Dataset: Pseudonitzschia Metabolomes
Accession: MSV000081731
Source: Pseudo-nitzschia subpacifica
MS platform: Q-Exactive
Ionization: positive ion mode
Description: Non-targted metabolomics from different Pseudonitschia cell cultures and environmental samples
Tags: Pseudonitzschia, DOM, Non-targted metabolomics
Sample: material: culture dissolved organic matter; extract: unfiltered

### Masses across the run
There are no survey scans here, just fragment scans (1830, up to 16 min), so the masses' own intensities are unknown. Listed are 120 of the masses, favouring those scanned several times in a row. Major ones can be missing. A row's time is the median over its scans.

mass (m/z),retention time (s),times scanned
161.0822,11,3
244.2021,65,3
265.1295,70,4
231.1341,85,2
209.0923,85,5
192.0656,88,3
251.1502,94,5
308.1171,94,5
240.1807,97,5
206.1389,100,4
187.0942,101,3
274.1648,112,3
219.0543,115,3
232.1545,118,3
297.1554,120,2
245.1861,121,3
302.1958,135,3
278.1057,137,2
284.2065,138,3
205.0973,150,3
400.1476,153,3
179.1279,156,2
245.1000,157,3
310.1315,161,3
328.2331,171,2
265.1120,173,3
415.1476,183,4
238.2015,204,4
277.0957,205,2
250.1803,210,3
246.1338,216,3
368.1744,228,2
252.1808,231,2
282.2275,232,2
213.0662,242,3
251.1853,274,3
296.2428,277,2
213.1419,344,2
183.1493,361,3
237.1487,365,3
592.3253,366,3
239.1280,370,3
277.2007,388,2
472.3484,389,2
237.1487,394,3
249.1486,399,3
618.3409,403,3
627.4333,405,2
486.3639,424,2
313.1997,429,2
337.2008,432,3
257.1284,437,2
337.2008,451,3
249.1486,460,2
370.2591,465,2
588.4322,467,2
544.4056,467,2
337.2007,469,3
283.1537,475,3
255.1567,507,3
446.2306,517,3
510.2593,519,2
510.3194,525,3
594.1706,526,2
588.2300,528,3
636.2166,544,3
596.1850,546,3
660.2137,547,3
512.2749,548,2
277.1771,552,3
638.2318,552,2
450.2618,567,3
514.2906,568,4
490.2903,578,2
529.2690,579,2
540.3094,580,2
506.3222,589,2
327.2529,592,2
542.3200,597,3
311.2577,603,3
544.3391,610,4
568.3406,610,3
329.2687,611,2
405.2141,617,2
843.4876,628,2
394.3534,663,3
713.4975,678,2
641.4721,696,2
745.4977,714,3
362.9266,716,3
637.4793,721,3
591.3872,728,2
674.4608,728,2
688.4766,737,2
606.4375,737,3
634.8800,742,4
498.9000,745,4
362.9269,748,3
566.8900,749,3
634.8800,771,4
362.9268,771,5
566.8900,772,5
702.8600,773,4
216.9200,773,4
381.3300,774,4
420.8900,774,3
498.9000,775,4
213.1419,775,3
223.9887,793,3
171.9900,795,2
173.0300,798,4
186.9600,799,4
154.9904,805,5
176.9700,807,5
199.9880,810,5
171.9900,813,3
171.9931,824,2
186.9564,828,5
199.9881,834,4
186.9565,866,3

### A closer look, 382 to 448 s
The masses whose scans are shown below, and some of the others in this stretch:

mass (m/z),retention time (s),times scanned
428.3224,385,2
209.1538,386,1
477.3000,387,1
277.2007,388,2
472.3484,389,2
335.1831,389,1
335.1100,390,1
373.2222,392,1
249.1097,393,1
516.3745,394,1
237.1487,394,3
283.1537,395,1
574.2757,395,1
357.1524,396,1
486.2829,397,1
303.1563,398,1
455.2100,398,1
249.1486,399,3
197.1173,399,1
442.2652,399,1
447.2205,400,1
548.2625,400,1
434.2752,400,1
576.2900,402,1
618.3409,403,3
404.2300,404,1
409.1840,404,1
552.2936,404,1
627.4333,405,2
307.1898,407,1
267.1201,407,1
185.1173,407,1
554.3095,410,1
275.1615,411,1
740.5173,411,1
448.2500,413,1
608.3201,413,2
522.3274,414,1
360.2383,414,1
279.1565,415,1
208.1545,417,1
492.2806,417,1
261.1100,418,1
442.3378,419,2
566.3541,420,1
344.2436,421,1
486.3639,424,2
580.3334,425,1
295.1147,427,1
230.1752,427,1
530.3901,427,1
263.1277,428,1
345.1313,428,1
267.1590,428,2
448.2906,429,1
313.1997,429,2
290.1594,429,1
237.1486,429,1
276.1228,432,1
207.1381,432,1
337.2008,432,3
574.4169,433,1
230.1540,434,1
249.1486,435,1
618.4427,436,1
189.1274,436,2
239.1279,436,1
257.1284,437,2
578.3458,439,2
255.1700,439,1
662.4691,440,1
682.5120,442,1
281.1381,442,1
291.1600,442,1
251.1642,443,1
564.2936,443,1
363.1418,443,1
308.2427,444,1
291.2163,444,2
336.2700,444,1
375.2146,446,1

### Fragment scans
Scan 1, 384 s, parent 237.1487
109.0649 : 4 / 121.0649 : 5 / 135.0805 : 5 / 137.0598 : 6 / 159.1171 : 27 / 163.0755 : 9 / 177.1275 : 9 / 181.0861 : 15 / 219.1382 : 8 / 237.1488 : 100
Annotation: Ion C14H21O3+, likely [M+H]+ of C14H20O3; structure open. Confidence 0.90.
Assigned peaks:
- 109.0649 C7H9O+ (loss of C7H12O2)
- 121.0649 C8H9O+ (loss of C6H12O2)
- 135.0805 C9H11O+ (loss of C5H10O2)
- 137.0598 C8H9O2+ (loss of C6H12O)
- 159.1171 C12H15+ (loss of C2H6O3)
- 163.0755 C10H11O2+ (loss of C4H10O)
- 177.1275 C12H17O+ (loss of C2H4O2)
- 181.0861 C10H13O3+ (loss of C4H8)
- 219.1382 C14H19O2+ (loss of H2O)
- 237.1488 C14H21O3+ (precursor)

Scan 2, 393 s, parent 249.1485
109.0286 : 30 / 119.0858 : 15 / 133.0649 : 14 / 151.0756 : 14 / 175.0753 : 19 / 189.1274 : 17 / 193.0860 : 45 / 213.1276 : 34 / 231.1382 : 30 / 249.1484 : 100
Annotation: Composition C15H21O3+; not identified further. Confidence 1.00.
Assigned peaks:
- 109.0286 C6H5O2+ (loss of C9H16O)
- 119.0858 C9H11+ (loss of C6H10O3)
- 133.0649 C9H9O+ (loss of C6H12O2)
- 151.0756 C9H11O2+ (loss of C6H10O)
- 175.0753 C11H11O2+ (loss of C4H10O)
- 189.1274 C13H17O+ (loss of C2H4O2)
- 193.0860 C11H13O3+ (loss of C4H8)
- 213.1276 C15H17O+ (loss of 2 H2O)
- 231.1382 C15H19O2+ (loss of H2O)
- 249.1484 C15H21O3+ (precursor)

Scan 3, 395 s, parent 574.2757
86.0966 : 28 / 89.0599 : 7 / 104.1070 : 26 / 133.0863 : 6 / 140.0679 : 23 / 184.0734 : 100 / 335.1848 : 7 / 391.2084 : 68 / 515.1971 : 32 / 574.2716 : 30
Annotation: Low-mass fragments fit 133.0863 C6H13O3+, 104.1070 C5H14NO+, 89.0599 C4H9O2+, 86.0966 C5H12N+. Possible markers: 104.1070 (choline). No formula scored well. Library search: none.

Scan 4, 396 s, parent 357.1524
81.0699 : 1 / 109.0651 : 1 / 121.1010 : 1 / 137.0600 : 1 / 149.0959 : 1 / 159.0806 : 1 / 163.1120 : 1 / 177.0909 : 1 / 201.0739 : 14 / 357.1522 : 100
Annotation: Low-mass fragments fit 163.1120 C11H15O+, 149.0959 C10H13O+, 137.0600 C8H9O2+, 121.1010 C9H13+, 109.0651 C7H9O+, 81.0699 C6H9+. Ranked ion formulas (unconfirmed): C15H26NaO8+ 0.40. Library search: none.

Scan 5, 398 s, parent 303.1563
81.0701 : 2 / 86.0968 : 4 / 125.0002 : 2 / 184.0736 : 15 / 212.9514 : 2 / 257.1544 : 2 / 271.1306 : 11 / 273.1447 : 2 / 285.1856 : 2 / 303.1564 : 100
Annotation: Precursor loses CH2O to 273.1447, CH4O to 271.1306. Low-mass fragments fit 86.0968 C5H12N+, 81.0701 C6H9+. No formula scored well. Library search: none.

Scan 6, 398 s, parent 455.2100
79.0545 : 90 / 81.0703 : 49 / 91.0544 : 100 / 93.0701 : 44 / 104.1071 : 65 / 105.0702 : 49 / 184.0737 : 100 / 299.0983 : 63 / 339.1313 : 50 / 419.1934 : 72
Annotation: Low-mass fragments fit 105.0702 C8H9+, 104.1071 C5H14NO+, 93.0701 C7H9+, 91.0544 C7H7+, 81.0703 C6H9+, 79.0545 C6H7+. Possible markers: 104.1071 (choline), 91.0544 (benzyl or tropylium). No formula scored well. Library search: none.

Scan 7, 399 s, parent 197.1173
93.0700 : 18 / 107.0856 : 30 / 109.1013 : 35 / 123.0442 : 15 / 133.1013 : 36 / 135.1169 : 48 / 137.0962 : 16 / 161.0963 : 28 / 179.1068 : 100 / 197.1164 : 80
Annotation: Level 2: Loliolide | C11H16O3 | [M+H]+ | CC1(C)CC(O)CC2(C)OC(=O)C=C12 Isomers are not excluded.
Assigned peaks:
- 93.0700 C7H9+ (loss of C4H8O3)
- 107.0856 C8H11+ (loss of C3H6O3)
- 109.1013 C8H13+ (loss of C3H4O3)
- 123.0442 C7H7O2+ (loss of C4H10O)
- 133.1013 C10H13+ (loss of CH2O2 + H2O)
- 135.1169 C10H15+ (loss of CH2O3)
- 137.0962 C9H13O+ (loss of C2H4O2)
- 161.0963 C11H13O+ (loss of 2 H2O)
- 179.1068 C11H15O2+ (loss of H2O)
- 197.1164 C11H17O3+ (precursor)

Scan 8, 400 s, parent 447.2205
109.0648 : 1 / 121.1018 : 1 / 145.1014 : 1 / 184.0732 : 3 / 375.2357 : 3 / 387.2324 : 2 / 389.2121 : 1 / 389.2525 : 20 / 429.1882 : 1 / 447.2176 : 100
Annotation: Low-mass fragments fit 145.1014 C11H13+, 121.1018 C9H13+, 109.0648 C7H9O+. No formula scored well. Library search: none.

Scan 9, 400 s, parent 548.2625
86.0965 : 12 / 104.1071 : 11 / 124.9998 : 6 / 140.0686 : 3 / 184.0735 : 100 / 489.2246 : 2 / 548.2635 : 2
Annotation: Ranked ion formulas (unconfirmed): C30H39NNaO7+ 0.60. Top candidate: [M+Na]+ of C30H39NO7. Assuming C30H39NNaO7+: assigned product ions: 104.1071 C5H14NO+, 86.0965 C5H12N+. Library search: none.

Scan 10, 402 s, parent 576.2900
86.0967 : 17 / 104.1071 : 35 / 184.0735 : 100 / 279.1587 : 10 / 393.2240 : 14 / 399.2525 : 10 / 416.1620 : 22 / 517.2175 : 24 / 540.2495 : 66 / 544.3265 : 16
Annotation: Precursor loses C3H9N to 517.2175. Low-mass fragments fit 104.1071 C5H14NO+, 86.0967 C5H12N+. Possible markers: 104.1071 (choline). No formula scored well. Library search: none.

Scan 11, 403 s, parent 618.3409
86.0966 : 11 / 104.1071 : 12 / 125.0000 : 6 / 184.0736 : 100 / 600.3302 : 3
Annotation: Ranked ion formulas (unconfirmed): C30H53NO10P+ 0.82; C35H49NNaO7+ 0.12. Top candidate: [M+H]+ of C30H52NO10P. Assuming C30H53NO10P+: assigned ions: 184.0736 C5H15NO4P+, 125.0000 C2H6O4P+, 104.1071 C5H14NO+, 86.0966 C5H12N+. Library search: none.

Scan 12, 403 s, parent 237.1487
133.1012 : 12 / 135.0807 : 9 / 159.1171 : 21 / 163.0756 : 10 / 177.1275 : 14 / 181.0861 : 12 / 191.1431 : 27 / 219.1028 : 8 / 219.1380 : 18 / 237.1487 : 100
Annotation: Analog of parthenolide (C=C1C(=O)OC2C1CCC(C)=CCCC1(C)OC21); mass difference -12.0000, -C. Likely C14H20O3, observed as [M+H]+. The scaffold is a hypothesis.
Assigned peaks:
- 133.1012 C10H13+ (loss of C4H8O3)
- 135.0807 C9H11O+ (loss of C5H10O2)
- 159.1171 C12H15+ (loss of C2H6O3)
- 163.0756 C10H11O2+ (loss of C4H10O)
- 177.1275 C12H17O+ (loss of C2H4O2)
- 191.1431 C13H19O+ (loss of CH2O2)
- 219.1380 C14H19O2+ (loss of H2O)
- 237.1487 C14H21O3+ (precursor)

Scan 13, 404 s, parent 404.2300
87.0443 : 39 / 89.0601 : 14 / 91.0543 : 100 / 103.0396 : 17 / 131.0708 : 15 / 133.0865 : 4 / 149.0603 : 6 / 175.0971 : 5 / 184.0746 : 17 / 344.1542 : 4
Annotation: Ion C19H34NO8+, likely [M+NH4]+ of C19H30O8; structure open. Confidence 0.78. Class: Benzene and substituted derivatives.
Possible structures for C19H30O8 [M+NH4]+ (probability):
- O=C(COCCOCCOCCOCCOCCO)OCc1ccccc1 (34%)
- O=C(O)COCCOCCOCCOCCOCCOCc1ccccc1 (28%)
- not listed (38%)
Assigned peaks:
- 87.0443 C4H7O2+
- 89.0601 C4H9O2+
- 91.0543 C7H7+
- 103.0396 C4H7O3+
- 131.0708 C6H11O3+
- 133.0865 C6H13O3+
- 149.0603 C9H9O2+
- 175.0971 C8H15O4+

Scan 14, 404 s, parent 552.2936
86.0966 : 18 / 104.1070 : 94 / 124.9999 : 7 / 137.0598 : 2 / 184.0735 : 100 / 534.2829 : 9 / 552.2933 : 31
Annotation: Ranked ion formulas (unconfirmed): C30H43NNaO7+ 0.84. Top candidate: [M+Na]+ of C30H43NO7. Assuming C30H43NNaO7+: peaks explained: 534.2829 C30H41NNaO6+, 104.1070 C5H14NO+, 86.0966 C5H12N+. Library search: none.

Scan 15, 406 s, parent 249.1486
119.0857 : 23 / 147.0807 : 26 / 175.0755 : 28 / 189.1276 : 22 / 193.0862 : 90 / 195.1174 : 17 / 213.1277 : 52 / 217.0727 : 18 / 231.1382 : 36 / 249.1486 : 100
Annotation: Ion C15H21O3+, likely [M+H]+ of C15H20O3; structure open. Confidence 0.87.
Assigned peaks:
- 119.0857 C9H11+ (loss of C6H10O3)
- 147.0807 C10H11O+ (loss of C5H10O2)
- 175.0755 C11H11O2+ (loss of C4H10O)
- 189.1276 C13H17O+ (loss of C2H4O2)
- 193.0862 C11H13O3+ (loss of C4H8)
- 195.1174 C15H15+ (loss of 3 H2O)
- 213.1277 C15H17O+ (loss of 2 H2O)
- 231.1382 C15H19O2+ (loss of H2O)
- 249.1486 C15H21O3+ (precursor)

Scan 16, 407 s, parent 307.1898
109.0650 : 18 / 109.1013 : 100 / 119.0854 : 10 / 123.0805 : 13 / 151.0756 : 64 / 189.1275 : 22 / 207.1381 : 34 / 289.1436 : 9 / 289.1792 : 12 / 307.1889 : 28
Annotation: Composition C18H27O4+; not identified further. Confidence 0.99.
Assigned peaks:
- 109.0650 C7H9O+ (loss of C11H18O3)
- 109.1013 C8H13+ (loss of C10H14O4)
- 119.0854 C9H11+ (loss of C9H16O4)
- 123.0805 C8H11O+ (loss of C10H16O3)
- 151.0756 C9H11O2+ (loss of C9H16O2)
- 189.1275 C13H17O+ (loss of C5H10O3)
- 207.1381 C13H19O2+ (loss of C5H8O2)
- 307.1889 C18H27O4+ (precursor)

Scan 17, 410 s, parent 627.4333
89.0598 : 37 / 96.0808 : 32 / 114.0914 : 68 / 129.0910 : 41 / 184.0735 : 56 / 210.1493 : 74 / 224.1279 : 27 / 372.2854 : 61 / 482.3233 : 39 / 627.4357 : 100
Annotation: Low-mass fragments fit 129.0910 C7H13O2+, 114.0914 C6H12NO+, 96.0808 C6H10N+, 89.0598 C4H9O2+. Possible markers: 89.0598 (polyethylene glycol unit). Ranked ion formulas (unconfirmed): C32H59N4O8+ 0.32. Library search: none.

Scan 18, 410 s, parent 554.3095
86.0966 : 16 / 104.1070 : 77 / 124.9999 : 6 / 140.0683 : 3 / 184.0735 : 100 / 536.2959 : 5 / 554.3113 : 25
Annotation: Tentatively the lipid PC 17:1;O2 (C25H48NO10P, [M+H]+). Confidence 0.92.
Assigned peaks:
- 86.0966 C5H12N+
- 104.1070 C5H14NO+
- 124.9999 C2H6O4P+
- 184.0735 C5H15NO4P+
- 554.3113 C25H49NO10P+ (precursor)

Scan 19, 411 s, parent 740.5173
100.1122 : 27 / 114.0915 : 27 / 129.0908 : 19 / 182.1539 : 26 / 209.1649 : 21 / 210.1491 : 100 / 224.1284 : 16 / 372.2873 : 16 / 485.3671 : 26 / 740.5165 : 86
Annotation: [M+H]+ of C38H69N5O9; a weak lead is COC(=O)CCCCCNC(=O)CCCCCNC(=O)CCCCCNC(=O)CCCCCNC(=O)CCCCCNC(=O)CCCCC(=O)OC or something close to it. Confidence 0.51.
Possible structures for C38H69N5O9 [M+H]+ (probability):
- COC(=O)CCCCCNC(=O)CCCCCNC(=O)CCCCCNC(=O)CCCCCNC(=O)CCCCCNC(=O)CCCCC(=O)OC (27%)
- not listed (73%)
Assigned peaks:
- 100.1122 C6H14N+
- 114.0915 C6H12NO+
- 129.0908 C7H13O2+
- 182.1539 C11H20NO+
- 209.1649 C12H21N2O+
- 210.1491 C12H20NO2+
- 224.1284 C12H18NO3+
- 740.5165 C38H70N5O9+ (precursor)

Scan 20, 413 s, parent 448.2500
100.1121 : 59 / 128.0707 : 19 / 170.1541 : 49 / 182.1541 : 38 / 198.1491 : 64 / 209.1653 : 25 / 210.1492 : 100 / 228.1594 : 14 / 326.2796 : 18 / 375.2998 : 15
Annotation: Low-mass fragments fit 170.1541 C10H20NO+, 128.0707 C6H10NO2+, 100.1121 C6H14N+. No formula scored well. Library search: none.

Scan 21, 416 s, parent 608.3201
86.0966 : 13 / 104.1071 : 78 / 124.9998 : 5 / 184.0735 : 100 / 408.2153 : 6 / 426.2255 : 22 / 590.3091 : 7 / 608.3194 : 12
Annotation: Ranked ion formulas (unconfirmed): C28H51NO11P+ 0.56; C33H47NNaO8+ 0.36. Top candidate: [M+H]+ of C28H50NO11P. Assuming C28H51NO11P+: fragments: 590.3091 C28H49NO10P+, 426.2255 C18H37NO8P+, 408.2153 C18H35NO7P+, 184.0735 C5H15NO4P+, 124.9998 C2H6O4P+, 104.1071 C5H14NO+, 86.0966 C5H12N+. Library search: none.

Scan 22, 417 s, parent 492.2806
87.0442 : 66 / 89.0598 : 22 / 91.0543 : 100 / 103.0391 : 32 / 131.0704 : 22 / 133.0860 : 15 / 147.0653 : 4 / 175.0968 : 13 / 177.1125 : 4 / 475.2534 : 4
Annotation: Ion C23H42NO10+, likely [M+NH4]+ of C23H38O10; structure open. Confidence 0.95. Class: Benzene and substituted derivatives.
Possible structures for C23H38O10 [M+NH4]+ (probability):
- O=C(O)COCCOCCOCCOCCOCCOCCOCCOCc1ccccc1 (18%)
- O=C(COCCOCCOCCOCCOCCOCCOCCO)OCc1ccccc1 (in silico) (15%)
- not listed (67%)
Assigned peaks:
- 87.0442 C4H7O2+
- 89.0598 C4H9O2+
- 91.0543 C7H7+
- 103.0391 C4H7O3+
- 131.0704 C6H11O3+
- 133.0860 C6H13O3+
- 147.0653 C6H11O4+
- 175.0968 C8H15O4+
- 177.1125 C8H17O4+
- 475.2534 C23H39O10+ (loss of NH3)

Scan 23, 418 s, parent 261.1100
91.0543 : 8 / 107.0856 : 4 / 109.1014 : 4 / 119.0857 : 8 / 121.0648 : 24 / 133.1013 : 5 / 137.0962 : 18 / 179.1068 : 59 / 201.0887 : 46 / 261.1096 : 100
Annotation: Ion C13H18NaO4+, likely [M+Na]+ of C13H18O4; structure open. Confidence 0.93.
Assigned peaks:
- 91.0543 C7H7+ (loss of C6H11NaO4)
- 107.0856 C8H11+ (loss of C5H7NaO4)
- 109.1014 C8H13+ (loss of C5H5NaO4)
- 119.0857 C9H11+ (loss of C4H7NaO4)
- 121.0648 C8H9O+ (loss of C5H9NaO3)
- 133.1013 C10H13+ (loss of C3H5NaO4)
- 137.0962 C9H13O+ (loss of C4H5NaO3)
- 179.1068 C11H15O2+ (loss of C2H3NaO2)
- 201.0887 C11H14NaO2+ (loss of C2H4O2)
- 261.1096 C13H18NaO4+ (precursor)

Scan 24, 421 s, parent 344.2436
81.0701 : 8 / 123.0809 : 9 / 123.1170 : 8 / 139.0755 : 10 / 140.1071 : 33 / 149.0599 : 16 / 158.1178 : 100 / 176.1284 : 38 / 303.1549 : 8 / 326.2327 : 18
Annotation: Ion C18H34NO5+, likely [M+H]+ of C18H33NO5; structure open. Confidence 0.91.
Assigned peaks:
- 81.0701 C6H9+
- 123.0809 C8H11O+
- 123.1170 C9H15+
- 139.0755 C8H11O2+
- 140.1071 C8H14NO+
- 149.0599 C9H9O2+
- 158.1178 C8H16NO2+ (loss of C10H18O3)
- 176.1284 C8H18NO3+ (loss of C10H16O2)
- 326.2327 C18H32NO4+ (loss of H2O)

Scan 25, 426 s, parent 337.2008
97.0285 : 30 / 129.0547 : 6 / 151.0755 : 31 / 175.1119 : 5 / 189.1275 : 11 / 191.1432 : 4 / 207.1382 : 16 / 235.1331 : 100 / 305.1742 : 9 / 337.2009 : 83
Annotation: Ion C19H29O5+, likely [M+H]+ of C19H28O5; structure open. Confidence 0.83.
Assigned peaks:
- 97.0285 C5H5O2+
- 129.0547 C6H9O3+
- 151.0755 C9H11O2+ (loss of C10H18O3)
- 175.1119 C12H15O+ (loss of C7H14O4)
- 189.1275 C13H17O+ (loss of C6H12O4)
- 191.1432 C13H19O+ (loss of C6H10O4)
- 207.1382 C13H19O2+ (loss of C6H10O3)
- 235.1331 C14H19O3+ (loss of C5H10O2)
- 305.1742 C18H25O4+ (loss of CH4O)
- 337.2009 C19H29O5+ (precursor)

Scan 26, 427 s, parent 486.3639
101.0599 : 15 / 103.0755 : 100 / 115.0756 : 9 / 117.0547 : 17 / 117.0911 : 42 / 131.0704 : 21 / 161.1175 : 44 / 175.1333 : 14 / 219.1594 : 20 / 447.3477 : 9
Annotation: Ion C23H52NO9+, likely [M+NH4]+ of C23H48O9; structure open. Confidence 0.98.
Assigned peaks:
- 101.0599 C5H9O2+
- 103.0755 C5H11O2+
- 115.0756 C6H11O2+
- 117.0547 C5H9O3+
- 117.0911 C6H13O2+
- 131.0704 C6H11O3+
- 161.1175 C8H17O3+
- 175.1333 C9H19O3+
- 219.1594 C11H23O4+

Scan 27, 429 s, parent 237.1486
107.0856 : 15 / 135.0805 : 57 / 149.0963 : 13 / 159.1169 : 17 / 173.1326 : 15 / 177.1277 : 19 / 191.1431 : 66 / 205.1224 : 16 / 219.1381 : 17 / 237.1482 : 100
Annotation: Ion C14H21O3+, likely [M+H]+ of C14H20O3; structure open. Confidence 0.80.
Assigned peaks:
- 107.0856 C8H11+ (loss of C6H10O3)
- 135.0805 C9H11O+ (loss of C5H10O2)
- 149.0963 C10H13O+ (loss of C4H8O2)
- 159.1169 C12H15+ (loss of C2H6O3)
- 173.1326 C13H17+ (loss of CH2O2 + H2O)
- 177.1277 C12H17O+ (loss of C2H4O2)
- 191.1431 C13H19O+ (loss of CH2O2)
- 205.1224 C13H17O2+ (loss of CH4O)
- 219.1381 C14H19O2+ (loss of H2O)
- 237.1482 C14H21O3+ (precursor)

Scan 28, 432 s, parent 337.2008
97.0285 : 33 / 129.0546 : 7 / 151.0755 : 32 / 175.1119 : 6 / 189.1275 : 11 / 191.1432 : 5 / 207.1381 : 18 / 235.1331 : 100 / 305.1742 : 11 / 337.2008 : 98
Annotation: Ion C19H29O5+, likely [M+H]+ of C19H28O5; structure open. Confidence 0.83.
Assigned peaks:
- 97.0285 C5H5O2+
- 129.0546 C6H9O3+
- 151.0755 C9H11O2+ (loss of C10H18O3)
- 175.1119 C12H15O+ (loss of C7H14O4)
- 189.1275 C13H17O+ (loss of C6H12O4)
- 191.1432 C13H19O+ (loss of C6H10O4)
- 207.1381 C13H19O2+ (loss of C6H10O3)
- 235.1331 C14H19O3+ (loss of C5H10O2)
- 305.1742 C18H25O4+ (loss of CH4O)
- 337.2008 C19H29O5+ (precursor)

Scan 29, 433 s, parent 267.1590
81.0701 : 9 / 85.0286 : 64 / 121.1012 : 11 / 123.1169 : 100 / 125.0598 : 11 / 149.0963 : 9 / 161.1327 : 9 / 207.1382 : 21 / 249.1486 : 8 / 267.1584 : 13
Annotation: Composition C15H23O4+; not identified further. Confidence 1.00.
Assigned peaks:
- 81.0701 C6H9+ (loss of C9H14O4)
- 85.0286 C4H5O2+ (loss of C11H18O2)
- 121.1012 C9H13+ (loss of C6H10O4)
- 123.1169 C9H15+ (loss of C6H8O4)
- 125.0598 C7H9O2+ (loss of C8H14O2)
- 149.0963 C10H13O+ (loss of C5H10O3)
- 161.1327 C12H17+ (loss of C3H6O4)
- 207.1382 C13H19O2+ (loss of C2H4O2)
- 249.1486 C15H21O3+ (loss of H2O)
- 267.1584 C15H23O4+ (precursor)

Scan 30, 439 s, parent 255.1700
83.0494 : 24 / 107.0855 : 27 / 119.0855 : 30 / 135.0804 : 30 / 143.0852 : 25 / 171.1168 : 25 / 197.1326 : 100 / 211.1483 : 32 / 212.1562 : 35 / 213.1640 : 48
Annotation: Low-mass fragments fit 135.0804 C9H11O+, 119.0855 C9H11+, 107.0855 C8H11+, 83.0494 C5H7O+. No formula scored well. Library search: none.

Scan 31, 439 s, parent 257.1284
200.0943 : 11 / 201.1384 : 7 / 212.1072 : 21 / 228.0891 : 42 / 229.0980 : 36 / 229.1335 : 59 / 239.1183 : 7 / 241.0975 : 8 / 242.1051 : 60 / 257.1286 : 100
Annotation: Composition C15H17N2O2+; not identified further. Confidence 1.00.
Assigned peaks:
- 200.0943 C12H12N2O+•
- 201.1384 C13H17N2+ (loss of C2O2)
- 212.1072 C14H14NO+ (loss of CH3NO)
- 228.0891 C13H12N2O2+•
- 229.0980 C13H13N2O2+ (loss of C2H4)
- 229.1335 C14H17N2O+ (loss of CO)
- 239.1183 C15H15N2O+ (loss of H2O)
- 241.0975 C14H13N2O2+ (loss of CH4)
- 242.1051 C14H14N2O2+•
- 257.1286 C15H17N2O2+ (precursor)

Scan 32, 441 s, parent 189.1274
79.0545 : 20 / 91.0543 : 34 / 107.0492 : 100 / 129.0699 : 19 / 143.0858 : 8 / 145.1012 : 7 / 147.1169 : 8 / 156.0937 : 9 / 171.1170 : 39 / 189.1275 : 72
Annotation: C13H16O, seen as [M+H]+. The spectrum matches Cyclohexylphenylketone, O=C(c1ccccc1)C1CCCCC1 (MSI level 2).
Assigned peaks:
- 79.0545 C6H7+ (loss of C7H10O)
- 91.0543 C7H7+ (loss of C6H10O)
- 107.0492 C7H7O+ (loss of C6H10)
- 129.0699 C10H9+ (loss of C3H8O)
- 143.0858 C11H11+ (loss of C2H6O)
- 171.1170 C13H15+ (loss of H2O)
- 189.1275 C13H17O+ (precursor)

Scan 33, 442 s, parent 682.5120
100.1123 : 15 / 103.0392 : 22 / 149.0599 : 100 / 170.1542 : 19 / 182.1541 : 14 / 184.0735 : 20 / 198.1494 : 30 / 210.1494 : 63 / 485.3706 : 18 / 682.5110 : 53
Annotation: Low-mass fragments fit 170.1542 C10H20NO+, 103.0392 C4H7O3+, 100.1123 C6H14N+. No formula scored well. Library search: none.

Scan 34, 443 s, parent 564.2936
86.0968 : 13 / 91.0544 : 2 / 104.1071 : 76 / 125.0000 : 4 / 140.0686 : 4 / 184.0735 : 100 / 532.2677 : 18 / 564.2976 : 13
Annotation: Ion C26H47NO10P+, likely [M+H]+ of C26H46NO10P; structure open. Confidence 0.72.
Assigned peaks:
- 86.0968 C5H12N+
- 104.1071 C5H14NO+
- 184.0735 C5H15NO4P+
- 532.2677 C25H43NO9P+ (loss of CH4O)
- 564.2976 C26H47NO10P+ (precursor)

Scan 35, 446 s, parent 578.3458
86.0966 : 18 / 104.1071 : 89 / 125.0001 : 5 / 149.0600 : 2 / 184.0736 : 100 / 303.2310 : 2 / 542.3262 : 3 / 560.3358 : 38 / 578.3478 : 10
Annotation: Probably PC 20:2;O, C28H52NO9P, as [M+H]+. Confidence 0.82.
Assigned peaks:
- 86.0966 C5H12N+
- 104.1071 C5H14NO+
- 125.0001 C2H6O4P+
- 184.0736 C5H15NO4P+
- 560.3358 C28H51NO8P+ (loss of H2O)
- 578.3478 C28H53NO9P+ (precursor)

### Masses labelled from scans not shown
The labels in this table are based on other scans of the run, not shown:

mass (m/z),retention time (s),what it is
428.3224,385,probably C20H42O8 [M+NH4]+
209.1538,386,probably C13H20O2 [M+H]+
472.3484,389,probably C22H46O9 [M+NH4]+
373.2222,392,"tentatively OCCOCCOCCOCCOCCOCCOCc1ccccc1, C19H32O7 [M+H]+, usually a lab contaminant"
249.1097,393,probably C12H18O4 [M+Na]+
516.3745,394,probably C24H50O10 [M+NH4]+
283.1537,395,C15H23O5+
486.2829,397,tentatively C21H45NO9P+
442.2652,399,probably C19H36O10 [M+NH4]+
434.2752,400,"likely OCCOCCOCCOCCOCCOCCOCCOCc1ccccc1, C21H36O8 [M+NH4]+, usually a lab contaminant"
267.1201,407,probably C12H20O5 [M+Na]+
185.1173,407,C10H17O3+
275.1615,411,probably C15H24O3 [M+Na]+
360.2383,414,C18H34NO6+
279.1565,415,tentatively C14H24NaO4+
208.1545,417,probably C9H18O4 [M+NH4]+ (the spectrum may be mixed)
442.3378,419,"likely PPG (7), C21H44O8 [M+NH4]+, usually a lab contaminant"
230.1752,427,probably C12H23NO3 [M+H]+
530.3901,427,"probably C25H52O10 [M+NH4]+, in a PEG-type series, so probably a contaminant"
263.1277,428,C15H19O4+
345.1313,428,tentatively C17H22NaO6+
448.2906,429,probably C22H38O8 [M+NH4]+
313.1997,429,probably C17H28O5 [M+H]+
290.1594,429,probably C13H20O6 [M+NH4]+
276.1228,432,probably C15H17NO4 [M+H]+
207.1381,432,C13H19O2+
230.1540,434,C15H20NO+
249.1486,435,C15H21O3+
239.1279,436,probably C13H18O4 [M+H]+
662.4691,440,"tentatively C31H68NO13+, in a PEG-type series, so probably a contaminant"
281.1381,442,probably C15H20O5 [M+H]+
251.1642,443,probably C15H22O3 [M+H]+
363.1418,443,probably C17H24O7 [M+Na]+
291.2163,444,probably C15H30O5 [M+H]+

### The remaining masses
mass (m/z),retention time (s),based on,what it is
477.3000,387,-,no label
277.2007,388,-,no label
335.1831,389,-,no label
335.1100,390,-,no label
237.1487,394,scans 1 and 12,probably C14H20O3 [M+H]+
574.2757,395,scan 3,no label
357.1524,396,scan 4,no label
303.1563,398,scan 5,no label
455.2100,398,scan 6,no label
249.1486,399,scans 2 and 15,probably C15H20O3 [M+H]+
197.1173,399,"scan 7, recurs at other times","putatively Loliolide, C11H16O3 [M+H]+ (perhaps background, or a peak's tail)"
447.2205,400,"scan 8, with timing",probably [M+Na]+ of the molecule that gives 442.2652 (C19H36O10)
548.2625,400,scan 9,no label
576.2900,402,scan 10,no label
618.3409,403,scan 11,no label
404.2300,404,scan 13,probably C19H30O8 [M+NH4]+
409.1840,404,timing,probably [M+Na]+ of the molecule that gives 404.2300 (C19H30O8)
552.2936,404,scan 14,no label
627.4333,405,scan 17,no label
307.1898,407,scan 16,C18H27O4+
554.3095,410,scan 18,"tentatively PC 17:1;O2, C25H48NO10P [M+H]+"
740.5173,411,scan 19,"tentatively COC(=O)CCCCCNC(=O)CCCCCNC(=O)CCCCCNC(=O)CCCCCNC(=O)CCCCCNC(=O)CCCCC(=O)OC or an isomer, C38H69N5O9 [M+H]+, usually a lab contaminant"
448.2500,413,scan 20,no label
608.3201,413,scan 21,no label
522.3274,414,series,"likely an ethoxylated polymer, one of a series 44.026 Da apart in neutral mass"
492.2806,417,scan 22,"probably C23H38O10 [M+NH4]+, in a PEG-type series, so probably a contaminant"
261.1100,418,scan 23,probably C13H18O4 [M+Na]+
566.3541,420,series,"likely an ethoxylated polymer, one of a series 44.026 Da apart in neutral mass"
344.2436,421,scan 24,probably C18H33NO5 [M+H]+
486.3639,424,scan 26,"probably C23H48O9 [M+NH4]+, in a PEG-type series, so probably a contaminant"
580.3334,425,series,"likely an ethoxylated polymer, one of a series 44.026 Da apart in neutral mass"
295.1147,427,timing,probably [M+Na]+ of the molecule that gives 290.1594 (C13H20O6)
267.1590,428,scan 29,C15H23O4+
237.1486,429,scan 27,probably C14H20O3 [M+H]+
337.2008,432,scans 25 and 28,probably C19H28O5 [M+H]+
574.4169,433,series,"likely an ethoxylated polymer, one of a series 44.026 Da apart in neutral mass"
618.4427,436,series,"likely an ethoxylated polymer, one of a series 44.026 Da apart in neutral mass"
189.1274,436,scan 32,"putatively Cyclohexylphenylketone, C13H16O [M+H]+"
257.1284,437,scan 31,C15H17N2O2+
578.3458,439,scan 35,"likely PC 20:2;O, C28H52NO9P [M+H]+"
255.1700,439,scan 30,no label
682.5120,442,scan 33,no label
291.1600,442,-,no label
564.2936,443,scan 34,probably C26H46NO10P [M+H]+
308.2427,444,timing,probably [M+NH4]+ of the molecule that gives 291.2163 (C15H30O5)
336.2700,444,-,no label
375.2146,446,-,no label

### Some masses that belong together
- At 399 s, 2 masses probably come from one molecule, C19H36O10: 442.2652 [M+NH4]+ and 447.2205 [M+Na]+.
- At 404 s, 2 masses probably come from one molecule, C19H30O8: 404.2300 [M+NH4]+ and 409.1840 [M+Na]+.
- At 429 s, 2 masses probably come from one molecule, C13H20O6: 290.1594 [M+NH4]+ and 295.1147 [M+Na]+.
- At 444 s, 2 masses probably come from one molecule, C15H30O5: 291.2163 [M+H]+ and 308.2427 [M+NH4]+.